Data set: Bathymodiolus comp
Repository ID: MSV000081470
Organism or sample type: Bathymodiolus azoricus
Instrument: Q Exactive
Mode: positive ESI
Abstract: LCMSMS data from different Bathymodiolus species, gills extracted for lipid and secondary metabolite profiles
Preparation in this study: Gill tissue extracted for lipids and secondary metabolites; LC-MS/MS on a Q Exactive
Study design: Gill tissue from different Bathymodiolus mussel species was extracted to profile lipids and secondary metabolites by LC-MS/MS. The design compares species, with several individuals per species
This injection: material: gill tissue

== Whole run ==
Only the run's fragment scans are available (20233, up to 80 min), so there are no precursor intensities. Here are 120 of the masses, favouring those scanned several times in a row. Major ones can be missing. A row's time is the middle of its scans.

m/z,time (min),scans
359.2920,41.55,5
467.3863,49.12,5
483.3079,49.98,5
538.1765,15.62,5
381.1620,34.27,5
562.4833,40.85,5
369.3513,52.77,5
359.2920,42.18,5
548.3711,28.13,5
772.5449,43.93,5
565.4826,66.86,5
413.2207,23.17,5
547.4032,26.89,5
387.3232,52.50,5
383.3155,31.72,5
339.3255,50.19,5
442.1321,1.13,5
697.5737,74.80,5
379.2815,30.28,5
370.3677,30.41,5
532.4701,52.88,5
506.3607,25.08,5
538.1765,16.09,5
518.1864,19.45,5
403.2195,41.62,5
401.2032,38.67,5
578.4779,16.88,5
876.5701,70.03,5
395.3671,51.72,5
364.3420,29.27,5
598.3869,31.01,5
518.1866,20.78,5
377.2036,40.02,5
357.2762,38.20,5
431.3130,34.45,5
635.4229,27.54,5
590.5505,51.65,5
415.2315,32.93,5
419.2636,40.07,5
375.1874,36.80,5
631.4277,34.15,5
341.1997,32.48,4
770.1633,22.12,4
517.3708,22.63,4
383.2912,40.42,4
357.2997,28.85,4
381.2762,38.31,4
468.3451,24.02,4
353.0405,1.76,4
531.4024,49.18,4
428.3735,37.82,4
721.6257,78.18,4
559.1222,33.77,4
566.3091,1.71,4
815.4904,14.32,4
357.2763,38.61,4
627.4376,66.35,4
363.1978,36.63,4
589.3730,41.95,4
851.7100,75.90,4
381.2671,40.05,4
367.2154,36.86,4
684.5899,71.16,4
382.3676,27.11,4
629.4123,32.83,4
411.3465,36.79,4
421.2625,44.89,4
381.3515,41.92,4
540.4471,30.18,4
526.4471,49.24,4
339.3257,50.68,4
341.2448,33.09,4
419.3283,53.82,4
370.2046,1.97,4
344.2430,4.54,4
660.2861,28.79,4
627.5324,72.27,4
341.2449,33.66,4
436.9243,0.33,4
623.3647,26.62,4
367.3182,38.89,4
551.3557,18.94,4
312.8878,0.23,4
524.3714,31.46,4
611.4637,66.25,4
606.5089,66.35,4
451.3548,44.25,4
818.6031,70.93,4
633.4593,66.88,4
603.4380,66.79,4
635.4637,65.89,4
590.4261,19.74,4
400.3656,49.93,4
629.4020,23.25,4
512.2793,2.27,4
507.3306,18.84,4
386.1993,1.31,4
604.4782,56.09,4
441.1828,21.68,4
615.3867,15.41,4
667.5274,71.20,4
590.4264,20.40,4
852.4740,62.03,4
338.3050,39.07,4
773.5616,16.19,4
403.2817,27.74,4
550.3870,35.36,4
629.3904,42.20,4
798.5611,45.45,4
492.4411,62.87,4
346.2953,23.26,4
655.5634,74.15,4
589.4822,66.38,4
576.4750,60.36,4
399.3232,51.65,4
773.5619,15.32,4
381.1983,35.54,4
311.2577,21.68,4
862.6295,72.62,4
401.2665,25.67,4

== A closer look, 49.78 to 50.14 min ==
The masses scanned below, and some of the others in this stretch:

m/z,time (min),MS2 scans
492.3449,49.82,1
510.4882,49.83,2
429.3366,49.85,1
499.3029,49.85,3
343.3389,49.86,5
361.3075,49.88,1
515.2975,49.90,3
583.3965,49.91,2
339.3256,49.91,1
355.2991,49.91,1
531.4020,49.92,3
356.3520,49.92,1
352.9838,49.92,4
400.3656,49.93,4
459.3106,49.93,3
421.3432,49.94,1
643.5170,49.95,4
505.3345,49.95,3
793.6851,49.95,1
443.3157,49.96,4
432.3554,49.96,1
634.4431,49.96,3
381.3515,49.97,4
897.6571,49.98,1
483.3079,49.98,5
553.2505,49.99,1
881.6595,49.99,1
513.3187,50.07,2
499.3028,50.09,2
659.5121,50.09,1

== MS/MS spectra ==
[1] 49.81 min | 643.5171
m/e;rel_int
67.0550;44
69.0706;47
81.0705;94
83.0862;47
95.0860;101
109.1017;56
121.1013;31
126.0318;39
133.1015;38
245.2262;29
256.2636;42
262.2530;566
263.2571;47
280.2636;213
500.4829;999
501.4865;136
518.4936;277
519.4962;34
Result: [M+H]+ of C36H71N2O5P; a weak lead is CCCCCCCCCC=CCCC=CC(O)C(COP(=O)(O)CCN)NC(=O)CCCCCCCCCCCCCCC or something close to it. (p = 0.52).
Peak formulas, by exact mass: 518.4936 C34H64NO2+; 500.4829 C34H62NO+; 280.2636 C18H34NO+; 262.2530 C18H32N+; 256.2636 C16H34NO+; 109.1017 C8H13+; 95.0860 C7H11+; 83.0862 C6H11+; 81.0705 C6H9+; 69.0706 C5H9+; 67.0550 C5H7+
Ranked candidates for C36H71N2O5P [M+H]+: 38% CCCCCCCCCC=CCCC=CC(O)C(COP(=O)(O)CCN)NC(=O)CCCCCCCCCCCCCCC; 62% none of these

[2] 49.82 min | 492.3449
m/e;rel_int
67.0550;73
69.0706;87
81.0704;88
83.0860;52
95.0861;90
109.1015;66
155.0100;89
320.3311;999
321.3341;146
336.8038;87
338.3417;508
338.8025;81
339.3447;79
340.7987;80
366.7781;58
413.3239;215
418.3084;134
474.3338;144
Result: Probably LPE O-20:2, C25H50NO6P, as [M+H]+. (p = 0.84).
Peak formulas, by exact mass: 418.3084 C22H45NO4P+ (C3H6O2 lost); 338.3417 C22H44NO+; 320.3311 C22H42N+; 155.0100 C3H8O5P+; 109.1015 C8H13+; 95.0861 C7H11+; 83.0860 C6H11+; 81.0704 C6H9+; 69.0706 C5H9+; 67.0550 C5H7+

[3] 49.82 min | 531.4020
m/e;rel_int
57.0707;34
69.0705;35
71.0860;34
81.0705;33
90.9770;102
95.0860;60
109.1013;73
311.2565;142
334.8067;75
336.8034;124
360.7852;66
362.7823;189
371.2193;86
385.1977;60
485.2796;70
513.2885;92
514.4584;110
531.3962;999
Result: Small ions: 109.1013 C8H13+, 95.0860 C7H11+, 81.0705 C6H9+, 71.0860 C5H11+, 69.0705 C5H9+. Formula: undetermined. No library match.

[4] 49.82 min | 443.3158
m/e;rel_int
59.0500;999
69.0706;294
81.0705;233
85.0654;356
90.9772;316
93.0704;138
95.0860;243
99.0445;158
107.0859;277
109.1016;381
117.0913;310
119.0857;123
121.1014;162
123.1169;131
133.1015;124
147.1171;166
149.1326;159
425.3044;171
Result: The ion is C28H43O4+. (p = 0.99).
Peak formulas, by exact mass: 149.1326 C11H17+; 147.1171 C11H15+; 133.1015 C10H13+; 123.1169 C9H15+; 121.1014 C9H13+; 119.0857 C9H11+; 117.0913 C6H13O2+; 109.1016 C8H13+; 107.0859 C8H11+; 99.0445 C5H7O2+; 95.0860 C7H11+; 93.0704 C7H9+; 85.0654 C5H9O+; 81.0705 C6H9+; 69.0706 C5H9+; 59.0500 C3H7O+

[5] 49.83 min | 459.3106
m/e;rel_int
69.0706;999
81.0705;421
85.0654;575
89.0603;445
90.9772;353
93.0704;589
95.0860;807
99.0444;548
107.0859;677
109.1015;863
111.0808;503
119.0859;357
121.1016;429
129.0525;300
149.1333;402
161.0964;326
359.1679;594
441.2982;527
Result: The ion is C28H43O5+. (p = 0.99).
Peak formulas, by exact mass: 161.0964 C11H13O+; 149.1333 C11H17+; 121.1016 C9H13+; 119.0859 C9H11+; 111.0808 C7H11O+; 109.1015 C8H13+; 107.0859 C8H11+; 99.0444 C5H7O2+; 95.0860 C7H11+; 93.0704 C7H9+; 85.0654 C5H9O+; 81.0705 C6H9+; 69.0706 C5H9+

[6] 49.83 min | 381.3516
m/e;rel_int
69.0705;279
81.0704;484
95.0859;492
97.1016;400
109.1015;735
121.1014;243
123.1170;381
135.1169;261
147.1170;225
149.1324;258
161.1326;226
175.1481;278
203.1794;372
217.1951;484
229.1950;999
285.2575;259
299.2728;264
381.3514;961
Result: The ion is C28H45+. (p = 0.98). Class: Steroids and steroid derivatives.
Peak formulas, by exact mass: 381.3514 C28H45+ precursor; 285.2575 C21H33+ (C7H12 lost); 229.1950 C17H25+; 217.1951 C16H25+; 203.1794 C15H23+; 175.1481 C13H19+; 161.1326 C12H17+; 149.1324 C11H17+; 147.1170 C11H15+; 135.1169 C10H15+; 123.1170 C9H15+; 121.1014 C9H13+; 109.1015 C8H13+; 97.1016 C7H13+; 95.0859 C7H11+; 81.0704 C6H9+; 69.0705 C5H9+

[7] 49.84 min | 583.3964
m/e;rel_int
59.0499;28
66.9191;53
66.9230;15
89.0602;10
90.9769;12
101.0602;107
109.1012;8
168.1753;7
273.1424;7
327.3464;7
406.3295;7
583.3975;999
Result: Small ions: 168.1753 C11H22N+, 109.1012 C8H13+, 101.0602 C5H9O2+, 89.0602 C4H9O2+, 59.0499 C3H7O+. Formula: undetermined. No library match.

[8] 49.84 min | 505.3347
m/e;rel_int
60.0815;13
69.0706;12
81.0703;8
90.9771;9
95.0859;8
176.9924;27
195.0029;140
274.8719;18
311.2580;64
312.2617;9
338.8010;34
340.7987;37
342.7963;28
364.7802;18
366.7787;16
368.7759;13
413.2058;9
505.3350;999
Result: Ion formula probably C24H50NaO9+. This ion alone may not settle the call.

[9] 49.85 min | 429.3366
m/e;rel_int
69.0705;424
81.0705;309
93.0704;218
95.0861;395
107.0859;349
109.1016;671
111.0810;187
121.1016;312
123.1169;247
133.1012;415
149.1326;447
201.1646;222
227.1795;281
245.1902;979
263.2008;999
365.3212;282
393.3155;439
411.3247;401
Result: The ion is C28H45O3+. (p = 1.00). Class: Steroids and steroid derivatives.
Peak formulas, by exact mass: 393.3155 C28H41O+ (2 H2O lost); 365.3212 C27H41+ (CH2O2 + H2O lost); 263.2008 C17H27O2+; 245.1902 C17H25O+; 227.1795 C17H23+; 201.1646 C15H21+; 149.1326 C11H17+; 133.1012 C10H13+; 123.1169 C9H15+; 121.1016 C9H13+; 111.0810 C7H11O+; 109.1016 C8H13+; 107.0859 C8H11+; 95.0861 C7H11+; 93.0704 C7H9+; 81.0705 C6H9+; 69.0705 C5H9+

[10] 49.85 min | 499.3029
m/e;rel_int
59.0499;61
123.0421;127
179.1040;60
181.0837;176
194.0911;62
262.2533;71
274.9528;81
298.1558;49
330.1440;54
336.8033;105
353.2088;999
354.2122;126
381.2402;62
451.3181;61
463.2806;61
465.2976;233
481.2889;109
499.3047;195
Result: Ion formula probably C28H44NaO6+. (p = 0.56).
Peak formulas, by exact mass: 499.3047 C28H44NaO6+ precursor; 381.2402 C23H34NaO3+; 353.2088 C21H30NaO3+; 181.0837 C8H14NaO3+; 179.1040 C9H16NaO2+; 123.0421 C5H8NaO2+; 59.0499 C3H7O+

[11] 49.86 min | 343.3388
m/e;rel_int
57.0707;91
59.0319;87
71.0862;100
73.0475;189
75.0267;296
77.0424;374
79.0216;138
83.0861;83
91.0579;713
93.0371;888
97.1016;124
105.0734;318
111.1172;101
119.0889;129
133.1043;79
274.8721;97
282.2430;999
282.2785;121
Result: Small ions: 111.1172 C8H15+, 97.1016 C7H13+, 83.0861 C6H11+, 71.0862 C5H11+. Formula: undetermined. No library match.

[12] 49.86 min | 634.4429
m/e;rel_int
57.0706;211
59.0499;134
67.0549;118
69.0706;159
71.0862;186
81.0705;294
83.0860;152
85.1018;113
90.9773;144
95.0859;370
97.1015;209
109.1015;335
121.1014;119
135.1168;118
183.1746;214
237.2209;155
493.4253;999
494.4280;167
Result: Fragments are those of a phosphatidylethanolamine. Mass fits PE 28:1, C33H64NO8P, as [M+H]+. Sum composition; the individual chains are not resolved.
Peak formulas, by exact mass: 493.4253 C31H57O4+; 183.1746 C12H23O+; 135.1168 C10H15+; 121.1014 C9H13+; 109.1015 C8H13+; 97.1015 C7H13+; 95.0859 C7H11+; 85.1018 C6H13+; 83.0860 C6H11+; 81.0705 C6H9+; 71.0862 C5H11+; 69.0706 C5H9+; 67.0549 C5H7+; 59.0499 C3H7O+; 57.0706 C4H9+

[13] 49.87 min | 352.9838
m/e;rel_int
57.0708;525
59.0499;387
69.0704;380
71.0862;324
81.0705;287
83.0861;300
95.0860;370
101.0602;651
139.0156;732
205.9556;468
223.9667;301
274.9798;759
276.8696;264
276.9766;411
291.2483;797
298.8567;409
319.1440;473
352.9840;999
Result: Small ions: 101.0602 C5H9O2+, 95.0860 C7H11+, 83.0861 C6H11+, 81.0705 C6H9+, 71.0862 C5H11+, 69.0704 C5H9+, 59.0499 C3H7O+. Formula: undetermined. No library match.

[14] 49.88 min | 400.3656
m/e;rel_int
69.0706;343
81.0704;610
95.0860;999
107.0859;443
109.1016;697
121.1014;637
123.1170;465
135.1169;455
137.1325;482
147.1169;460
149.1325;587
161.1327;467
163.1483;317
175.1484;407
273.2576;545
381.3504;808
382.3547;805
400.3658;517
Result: Small ions: 163.1483 C12H19+, 161.1327 C12H17+, 149.1325 C11H17+, 147.1169 C11H15+, 137.1325 C10H17+, 135.1169 C10H15+, 123.1170 C9H15+, 121.1014 C9H13+, 109.1016 C8H13+, 107.0859 C8H11+, 95.0860 C7H11+, 81.0704 C6H9+, 69.0706 C5H9+. Formula: undetermined. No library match.

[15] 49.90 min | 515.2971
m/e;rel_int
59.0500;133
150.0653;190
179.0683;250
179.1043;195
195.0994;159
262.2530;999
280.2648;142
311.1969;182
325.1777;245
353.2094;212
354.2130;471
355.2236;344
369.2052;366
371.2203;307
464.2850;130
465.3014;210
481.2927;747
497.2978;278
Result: Formula: undetermined. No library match.

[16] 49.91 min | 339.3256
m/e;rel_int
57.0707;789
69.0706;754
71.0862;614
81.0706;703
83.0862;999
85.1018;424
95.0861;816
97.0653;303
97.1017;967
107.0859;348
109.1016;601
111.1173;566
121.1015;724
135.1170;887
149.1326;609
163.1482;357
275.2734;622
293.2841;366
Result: Ion C22H43O2+, likely [M+H-H2O]+ of C22H44O3; structure open. (p = 0.82). Class: Fatty Acyls.
Peak formulas, by exact mass: 293.2841 C20H37O+ (C2H6O lost); 275.2734 C20H35+; 163.1482 C12H19+; 149.1326 C11H17+; 135.1170 C10H15+; 121.1015 C9H13+; 111.1173 C8H15+; 109.1016 C8H13+; 107.0859 C8H11+; 97.1017 C7H13+; 97.0653 C6H9O+; 95.0861 C7H11+; 85.1018 C6H13+; 83.0862 C6H11+; 81.0706 C6H9+; 71.0862 C5H11+; 69.0706 C5H9+; 57.0707 C4H9+

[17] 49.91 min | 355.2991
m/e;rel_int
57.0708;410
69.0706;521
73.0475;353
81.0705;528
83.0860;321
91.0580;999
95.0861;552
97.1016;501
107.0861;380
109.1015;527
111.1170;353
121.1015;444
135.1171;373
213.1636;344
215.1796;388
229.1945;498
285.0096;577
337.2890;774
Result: Ion formula probably C25H39O+. (p = 0.57).
Peak formulas, by exact mass: 337.2890 C25H37+ (H2O lost); 215.1796 C16H23+; 213.1636 C16H21+; 135.1171 C10H15+; 121.1015 C9H13+; 111.1170 C8H15+; 109.1015 C8H13+; 107.0861 C8H11+; 97.1016 C7H13+; 95.0861 C7H11+; 83.0860 C6H11+; 81.0705 C6H9+; 69.0706 C5H9+; 57.0708 C4H9+
Ranked candidates: 6% CCC#CC(C)C1CCC2C3CC=C4CC(O)CCC4(C)C3CCC12C as [M+H]+; 4% CC(=O)CCC(C)C1CCC2C3CC=C4CC(O)CCC4(C)C3CCC12C as [M+H-H2O]+; 90% none of these

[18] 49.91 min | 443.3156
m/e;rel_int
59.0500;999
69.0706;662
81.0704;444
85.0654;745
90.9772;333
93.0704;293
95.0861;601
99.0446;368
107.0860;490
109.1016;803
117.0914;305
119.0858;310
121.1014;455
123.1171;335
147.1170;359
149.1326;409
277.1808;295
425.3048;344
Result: The ion is C28H43O4+. (p = 0.99).
Peak formulas, by exact mass: 425.3048 C28H41O3+ (H2O lost); 277.1808 C17H25O3+; 149.1326 C11H17+; 147.1170 C11H15+; 123.1171 C9H15+; 121.1014 C9H13+; 119.0858 C9H11+; 117.0914 C6H13O2+; 109.1016 C8H13+; 107.0860 C8H11+; 99.0446 C5H7O2+; 95.0861 C7H11+; 93.0704 C7H9+; 85.0654 C5H9O+; 81.0704 C6H9+; 69.0706 C5H9+; 59.0500 C3H7O+

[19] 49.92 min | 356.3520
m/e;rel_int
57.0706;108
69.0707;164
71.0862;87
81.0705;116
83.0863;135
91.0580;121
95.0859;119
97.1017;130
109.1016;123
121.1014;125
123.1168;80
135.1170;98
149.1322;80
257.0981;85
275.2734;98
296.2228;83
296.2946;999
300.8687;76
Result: The ion is C22H46NO2+. (p = 0.99).
Peak formulas, by exact mass: 296.2946 C19H38NO+ (C3H8O lost); 275.2734 C20H35+; 149.1322 C11H17+; 135.1170 C10H15+; 123.1168 C9H15+; 121.1014 C9H13+; 109.1016 C8H13+; 97.1017 C7H13+; 95.0859 C7H11+; 83.0863 C6H11+; 81.0705 C6H9+; 71.0862 C5H11+; 69.0707 C5H9+; 57.0706 C4H9+

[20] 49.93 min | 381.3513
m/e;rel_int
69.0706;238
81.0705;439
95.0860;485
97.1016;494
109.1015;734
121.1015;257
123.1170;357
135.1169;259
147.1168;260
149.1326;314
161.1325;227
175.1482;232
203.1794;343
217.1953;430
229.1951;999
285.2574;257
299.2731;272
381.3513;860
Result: The ion is C28H45+. (p = 0.98). Class: Steroids and steroid derivatives.
Peak formulas, by exact mass: 381.3513 C28H45+ precursor; 299.2731 C22H35+ (C6H10 lost); 229.1951 C17H25+; 217.1953 C16H25+; 203.1794 C15H23+; 175.1482 C13H19+; 161.1325 C12H17+; 149.1326 C11H17+; 147.1168 C11H15+; 135.1169 C10H15+; 123.1170 C9H15+; 121.1015 C9H13+; 109.1015 C8H13+; 97.1016 C7H13+; 95.0860 C7H11+; 81.0705 C6H9+; 69.0706 C5H9+

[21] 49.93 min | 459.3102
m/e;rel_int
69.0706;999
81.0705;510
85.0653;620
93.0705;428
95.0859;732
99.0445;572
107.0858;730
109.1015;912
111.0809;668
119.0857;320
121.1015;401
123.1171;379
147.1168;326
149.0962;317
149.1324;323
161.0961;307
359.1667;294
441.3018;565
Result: The ion is C28H43O5+. (p = 0.99).
Peak formulas, by exact mass: 441.3018 C28H41O4+ (H2O lost); 161.0961 C11H13O+; 149.1324 C11H17+; 149.0962 C10H13O+; 147.1168 C11H15+; 123.1171 C9H15+; 121.1015 C9H13+; 119.0857 C9H11+; 111.0809 C7H11O+; 109.1015 C8H13+; 107.0858 C8H11+; 99.0445 C5H7O2+; 95.0859 C7H11+; 93.0705 C7H9+; 85.0653 C5H9O+; 81.0705 C6H9+; 69.0706 C5H9+

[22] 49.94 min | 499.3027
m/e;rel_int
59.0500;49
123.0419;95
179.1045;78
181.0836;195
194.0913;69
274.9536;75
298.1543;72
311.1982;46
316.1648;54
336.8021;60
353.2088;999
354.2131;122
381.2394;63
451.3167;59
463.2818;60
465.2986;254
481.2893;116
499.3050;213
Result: Ion formula probably C28H44NaO6+. (p = 0.56).
Peak formulas, by exact mass: 499.3050 C28H44NaO6+ precursor; 353.2088 C21H30NaO3+; 311.1982 C19H28NaO2+; 181.0836 C8H14NaO3+; 179.1045 C9H16NaO2+; 123.0419 C5H8NaO2+; 59.0500 C3H7O+

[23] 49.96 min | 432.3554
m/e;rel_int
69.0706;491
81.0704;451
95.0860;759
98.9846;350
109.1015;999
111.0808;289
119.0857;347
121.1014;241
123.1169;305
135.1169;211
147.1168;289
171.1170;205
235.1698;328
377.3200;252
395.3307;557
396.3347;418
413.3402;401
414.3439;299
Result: Mass differences fit 2 H2O to 396.3347. Small ions: 171.1170 C13H15+, 147.1168 C11H15+, 135.1169 C10H15+, 123.1169 C9H15+, 121.1014 C9H13+, 119.0857 C9H11+, 111.0808 C7H11O+, 109.1015 C8H13+, 95.0860 C7H11+, 81.0704 C6H9+, 69.0706 C5H9+. Formula: undetermined. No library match.

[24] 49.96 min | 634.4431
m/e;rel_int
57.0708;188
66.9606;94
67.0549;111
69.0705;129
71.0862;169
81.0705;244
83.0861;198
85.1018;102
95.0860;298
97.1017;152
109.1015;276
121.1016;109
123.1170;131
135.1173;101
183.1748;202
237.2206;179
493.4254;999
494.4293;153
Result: PE 28:1, C33H64NO8P, [M+H]+; phosphatidylethanolamine by its class-specific fragments. Sum composition; the individual chains are not resolved.
Peak formulas, by exact mass: 493.4254 C31H57O4+; 183.1748 C12H23O+; 135.1173 C10H15+; 123.1170 C9H15+; 121.1016 C9H13+; 109.1015 C8H13+; 97.1017 C7H13+; 95.0860 C7H11+; 85.1018 C6H13+; 83.0861 C6H11+; 81.0705 C6H9+; 71.0862 C5H11+; 69.0705 C5H9+; 67.0549 C5H7+; 57.0708 C4H9+

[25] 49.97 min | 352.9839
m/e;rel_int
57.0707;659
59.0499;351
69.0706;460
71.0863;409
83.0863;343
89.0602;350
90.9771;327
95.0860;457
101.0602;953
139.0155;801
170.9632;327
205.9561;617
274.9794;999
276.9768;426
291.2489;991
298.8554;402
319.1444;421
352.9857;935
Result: Small ions: 101.0602 C5H9O2+, 95.0860 C7H11+, 89.0602 C4H9O2+, 83.0863 C6H11+, 71.0863 C5H11+, 69.0706 C5H9+. Commonly read as 89.0602 (polyethylene glycol unit), though other structures fit. Formula: undetermined. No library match.

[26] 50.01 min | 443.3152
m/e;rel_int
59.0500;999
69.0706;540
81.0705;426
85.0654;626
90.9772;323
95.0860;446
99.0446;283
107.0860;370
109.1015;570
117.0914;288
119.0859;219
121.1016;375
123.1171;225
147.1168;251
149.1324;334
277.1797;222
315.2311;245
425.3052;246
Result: The ion is C28H43O4+. (p = 0.99).
Peak formulas, by exact mass: 425.3052 C28H41O3+ (H2O lost); 277.1797 C17H25O3+; 149.1324 C11H17+; 147.1168 C11H15+; 123.1171 C9H15+; 121.1016 C9H13+; 119.0859 C9H11+; 117.0914 C6H13O2+; 109.1015 C8H13+; 107.0860 C8H11+; 99.0446 C5H7O2+; 95.0860 C7H11+; 85.0654 C5H9O+; 81.0705 C6H9+; 69.0706 C5H9+; 59.0500 C3H7O+

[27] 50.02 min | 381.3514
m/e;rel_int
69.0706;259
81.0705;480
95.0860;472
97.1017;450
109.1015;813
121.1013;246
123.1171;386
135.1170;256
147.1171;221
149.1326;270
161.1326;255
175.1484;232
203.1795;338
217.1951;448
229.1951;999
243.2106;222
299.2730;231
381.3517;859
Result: The ion is C28H45+. (p = 0.98). Class: Steroids and steroid derivatives.
Peak formulas, by exact mass: 381.3517 C28H45+ precursor; 243.2106 C18H27+; 229.1951 C17H25+; 217.1951 C16H25+; 203.1795 C15H23+; 175.1484 C13H19+; 161.1326 C12H17+; 149.1326 C11H17+; 147.1171 C11H15+; 135.1170 C10H15+; 123.1171 C9H15+; 121.1013 C9H13+; 109.1015 C8H13+; 97.1017 C7H13+; 95.0860 C7H11+; 81.0705 C6H9+; 69.0706 C5H9+

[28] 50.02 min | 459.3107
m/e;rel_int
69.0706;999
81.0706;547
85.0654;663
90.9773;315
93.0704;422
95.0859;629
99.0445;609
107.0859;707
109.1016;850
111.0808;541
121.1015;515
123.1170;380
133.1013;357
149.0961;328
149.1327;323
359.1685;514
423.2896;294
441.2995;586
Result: The ion is C28H43O5+. (p = 0.99).
Peak formulas, by exact mass: 423.2896 C28H39O3+ (2 H2O lost); 149.1327 C11H17+; 149.0961 C10H13O+; 133.1013 C10H13+; 123.1170 C9H15+; 121.1015 C9H13+; 111.0808 C7H11O+; 109.1016 C8H13+; 107.0859 C8H11+; 99.0445 C5H7O2+; 95.0859 C7H11+; 93.0704 C7H9+; 85.0654 C5H9O+; 81.0706 C6H9+; 69.0706 C5H9+

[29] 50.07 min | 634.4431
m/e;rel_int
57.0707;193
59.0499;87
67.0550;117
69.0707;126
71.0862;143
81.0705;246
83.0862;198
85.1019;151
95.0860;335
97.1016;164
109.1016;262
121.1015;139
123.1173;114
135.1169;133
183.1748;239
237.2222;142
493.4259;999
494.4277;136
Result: Lipid: PE 28:1 (C33H64NO8P, [M+H]+).
Peak formulas, by exact mass: 493.4259 C31H57O4+; 237.2222 C16H29O+; 183.1748 C12H23O+; 135.1169 C10H15+; 123.1173 C9H15+; 121.1015 C9H13+; 109.1016 C8H13+; 97.1016 C7H13+; 95.0860 C7H11+; 85.1019 C6H13+; 83.0862 C6H11+; 81.0705 C6H9+; 71.0862 C5H11+; 69.0707 C5H9+; 67.0550 C5H7+; 59.0499 C3H7O+; 57.0707 C4H9+

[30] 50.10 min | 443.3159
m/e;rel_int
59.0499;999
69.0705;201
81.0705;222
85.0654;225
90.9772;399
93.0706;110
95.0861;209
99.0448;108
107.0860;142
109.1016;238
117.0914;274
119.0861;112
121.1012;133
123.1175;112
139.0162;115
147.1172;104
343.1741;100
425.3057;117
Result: The ion is C28H43O4+. (p = 0.99).
Peak formulas, by exact mass: 425.3057 C28H41O3+ (H2O lost); 147.1172 C11H15+; 123.1175 C9H15+; 121.1012 C9H13+; 119.0861 C9H11+; 117.0914 C6H13O2+; 109.1016 C8H13+; 107.0860 C8H11+; 99.0448 C5H7O2+; 95.0861 C7H11+; 93.0706 C7H9+; 85.0654 C5H9O+; 81.0705 C6H9+; 69.0705 C5H9+; 59.0499 C3H7O+

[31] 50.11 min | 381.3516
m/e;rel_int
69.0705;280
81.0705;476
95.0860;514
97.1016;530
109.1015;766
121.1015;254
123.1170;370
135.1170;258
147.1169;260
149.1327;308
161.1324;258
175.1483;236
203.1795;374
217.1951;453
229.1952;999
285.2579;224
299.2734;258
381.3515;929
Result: The ion is C28H45+. (p = 0.98). Class: Steroids and steroid derivatives.
Peak formulas, by exact mass: 381.3515 C28H45+ precursor; 299.2734 C22H35+ (C6H10 lost); 285.2579 C21H33+ (C7H12 lost); 229.1952 C17H25+; 217.1951 C16H25+; 203.1795 C15H23+; 175.1483 C13H19+; 161.1324 C12H17+; 149.1327 C11H17+; 147.1169 C11H15+; 135.1170 C10H15+; 123.1170 C9H15+; 121.1015 C9H13+; 109.1015 C8H13+; 97.1016 C7H13+; 95.0860 C7H11+; 81.0705 C6H9+; 69.0705 C5H9+

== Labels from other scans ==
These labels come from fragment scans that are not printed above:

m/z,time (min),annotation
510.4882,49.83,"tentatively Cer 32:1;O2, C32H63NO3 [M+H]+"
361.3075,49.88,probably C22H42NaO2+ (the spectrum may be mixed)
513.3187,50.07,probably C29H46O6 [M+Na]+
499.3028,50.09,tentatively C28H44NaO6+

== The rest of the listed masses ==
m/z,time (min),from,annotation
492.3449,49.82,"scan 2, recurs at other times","likely LPE O-20:2, C25H50NO6P [M+H]+ (perhaps background, or a peak's tail)"
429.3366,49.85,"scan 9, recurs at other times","C28H45O3+ (perhaps background, or a peak's tail)"
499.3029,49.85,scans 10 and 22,tentatively C28H44NaO6+
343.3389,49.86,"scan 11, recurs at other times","unassigned (perhaps background, or a peak's tail)"
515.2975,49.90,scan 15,unassigned
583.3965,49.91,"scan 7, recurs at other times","unassigned (perhaps background, or a peak's tail)"
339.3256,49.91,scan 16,probably C22H44O3 [M+H-H2O]+
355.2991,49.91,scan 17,tentatively C25H39O+
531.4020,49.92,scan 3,unassigned
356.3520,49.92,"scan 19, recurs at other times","C22H46NO2+ (perhaps background, or a peak's tail)"
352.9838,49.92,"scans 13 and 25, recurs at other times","unassigned (perhaps background, or a peak's tail)"
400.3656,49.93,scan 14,unassigned
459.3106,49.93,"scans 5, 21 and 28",C28H43O5+
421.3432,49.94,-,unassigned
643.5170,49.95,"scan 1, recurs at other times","tentatively CCCCCCCCCC=CCCC=CC(O)C(COP(=O)(O)CCN)NC(=O)CCCCCCCCCCCCCCC or an isomer, C36H71N2O5P [M+H]+ (perhaps background, or a peak's tail)"
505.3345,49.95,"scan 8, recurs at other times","tentatively C24H50NaO9+ (perhaps background, or a peak's tail)"
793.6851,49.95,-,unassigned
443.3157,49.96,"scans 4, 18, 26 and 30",C28H43O4+
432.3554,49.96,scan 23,unassigned
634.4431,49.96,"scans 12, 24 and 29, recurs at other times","PE 28:1, C33H64NO8P [M+H]+ (perhaps background, or a peak's tail)"
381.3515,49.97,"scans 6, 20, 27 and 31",C28H45+
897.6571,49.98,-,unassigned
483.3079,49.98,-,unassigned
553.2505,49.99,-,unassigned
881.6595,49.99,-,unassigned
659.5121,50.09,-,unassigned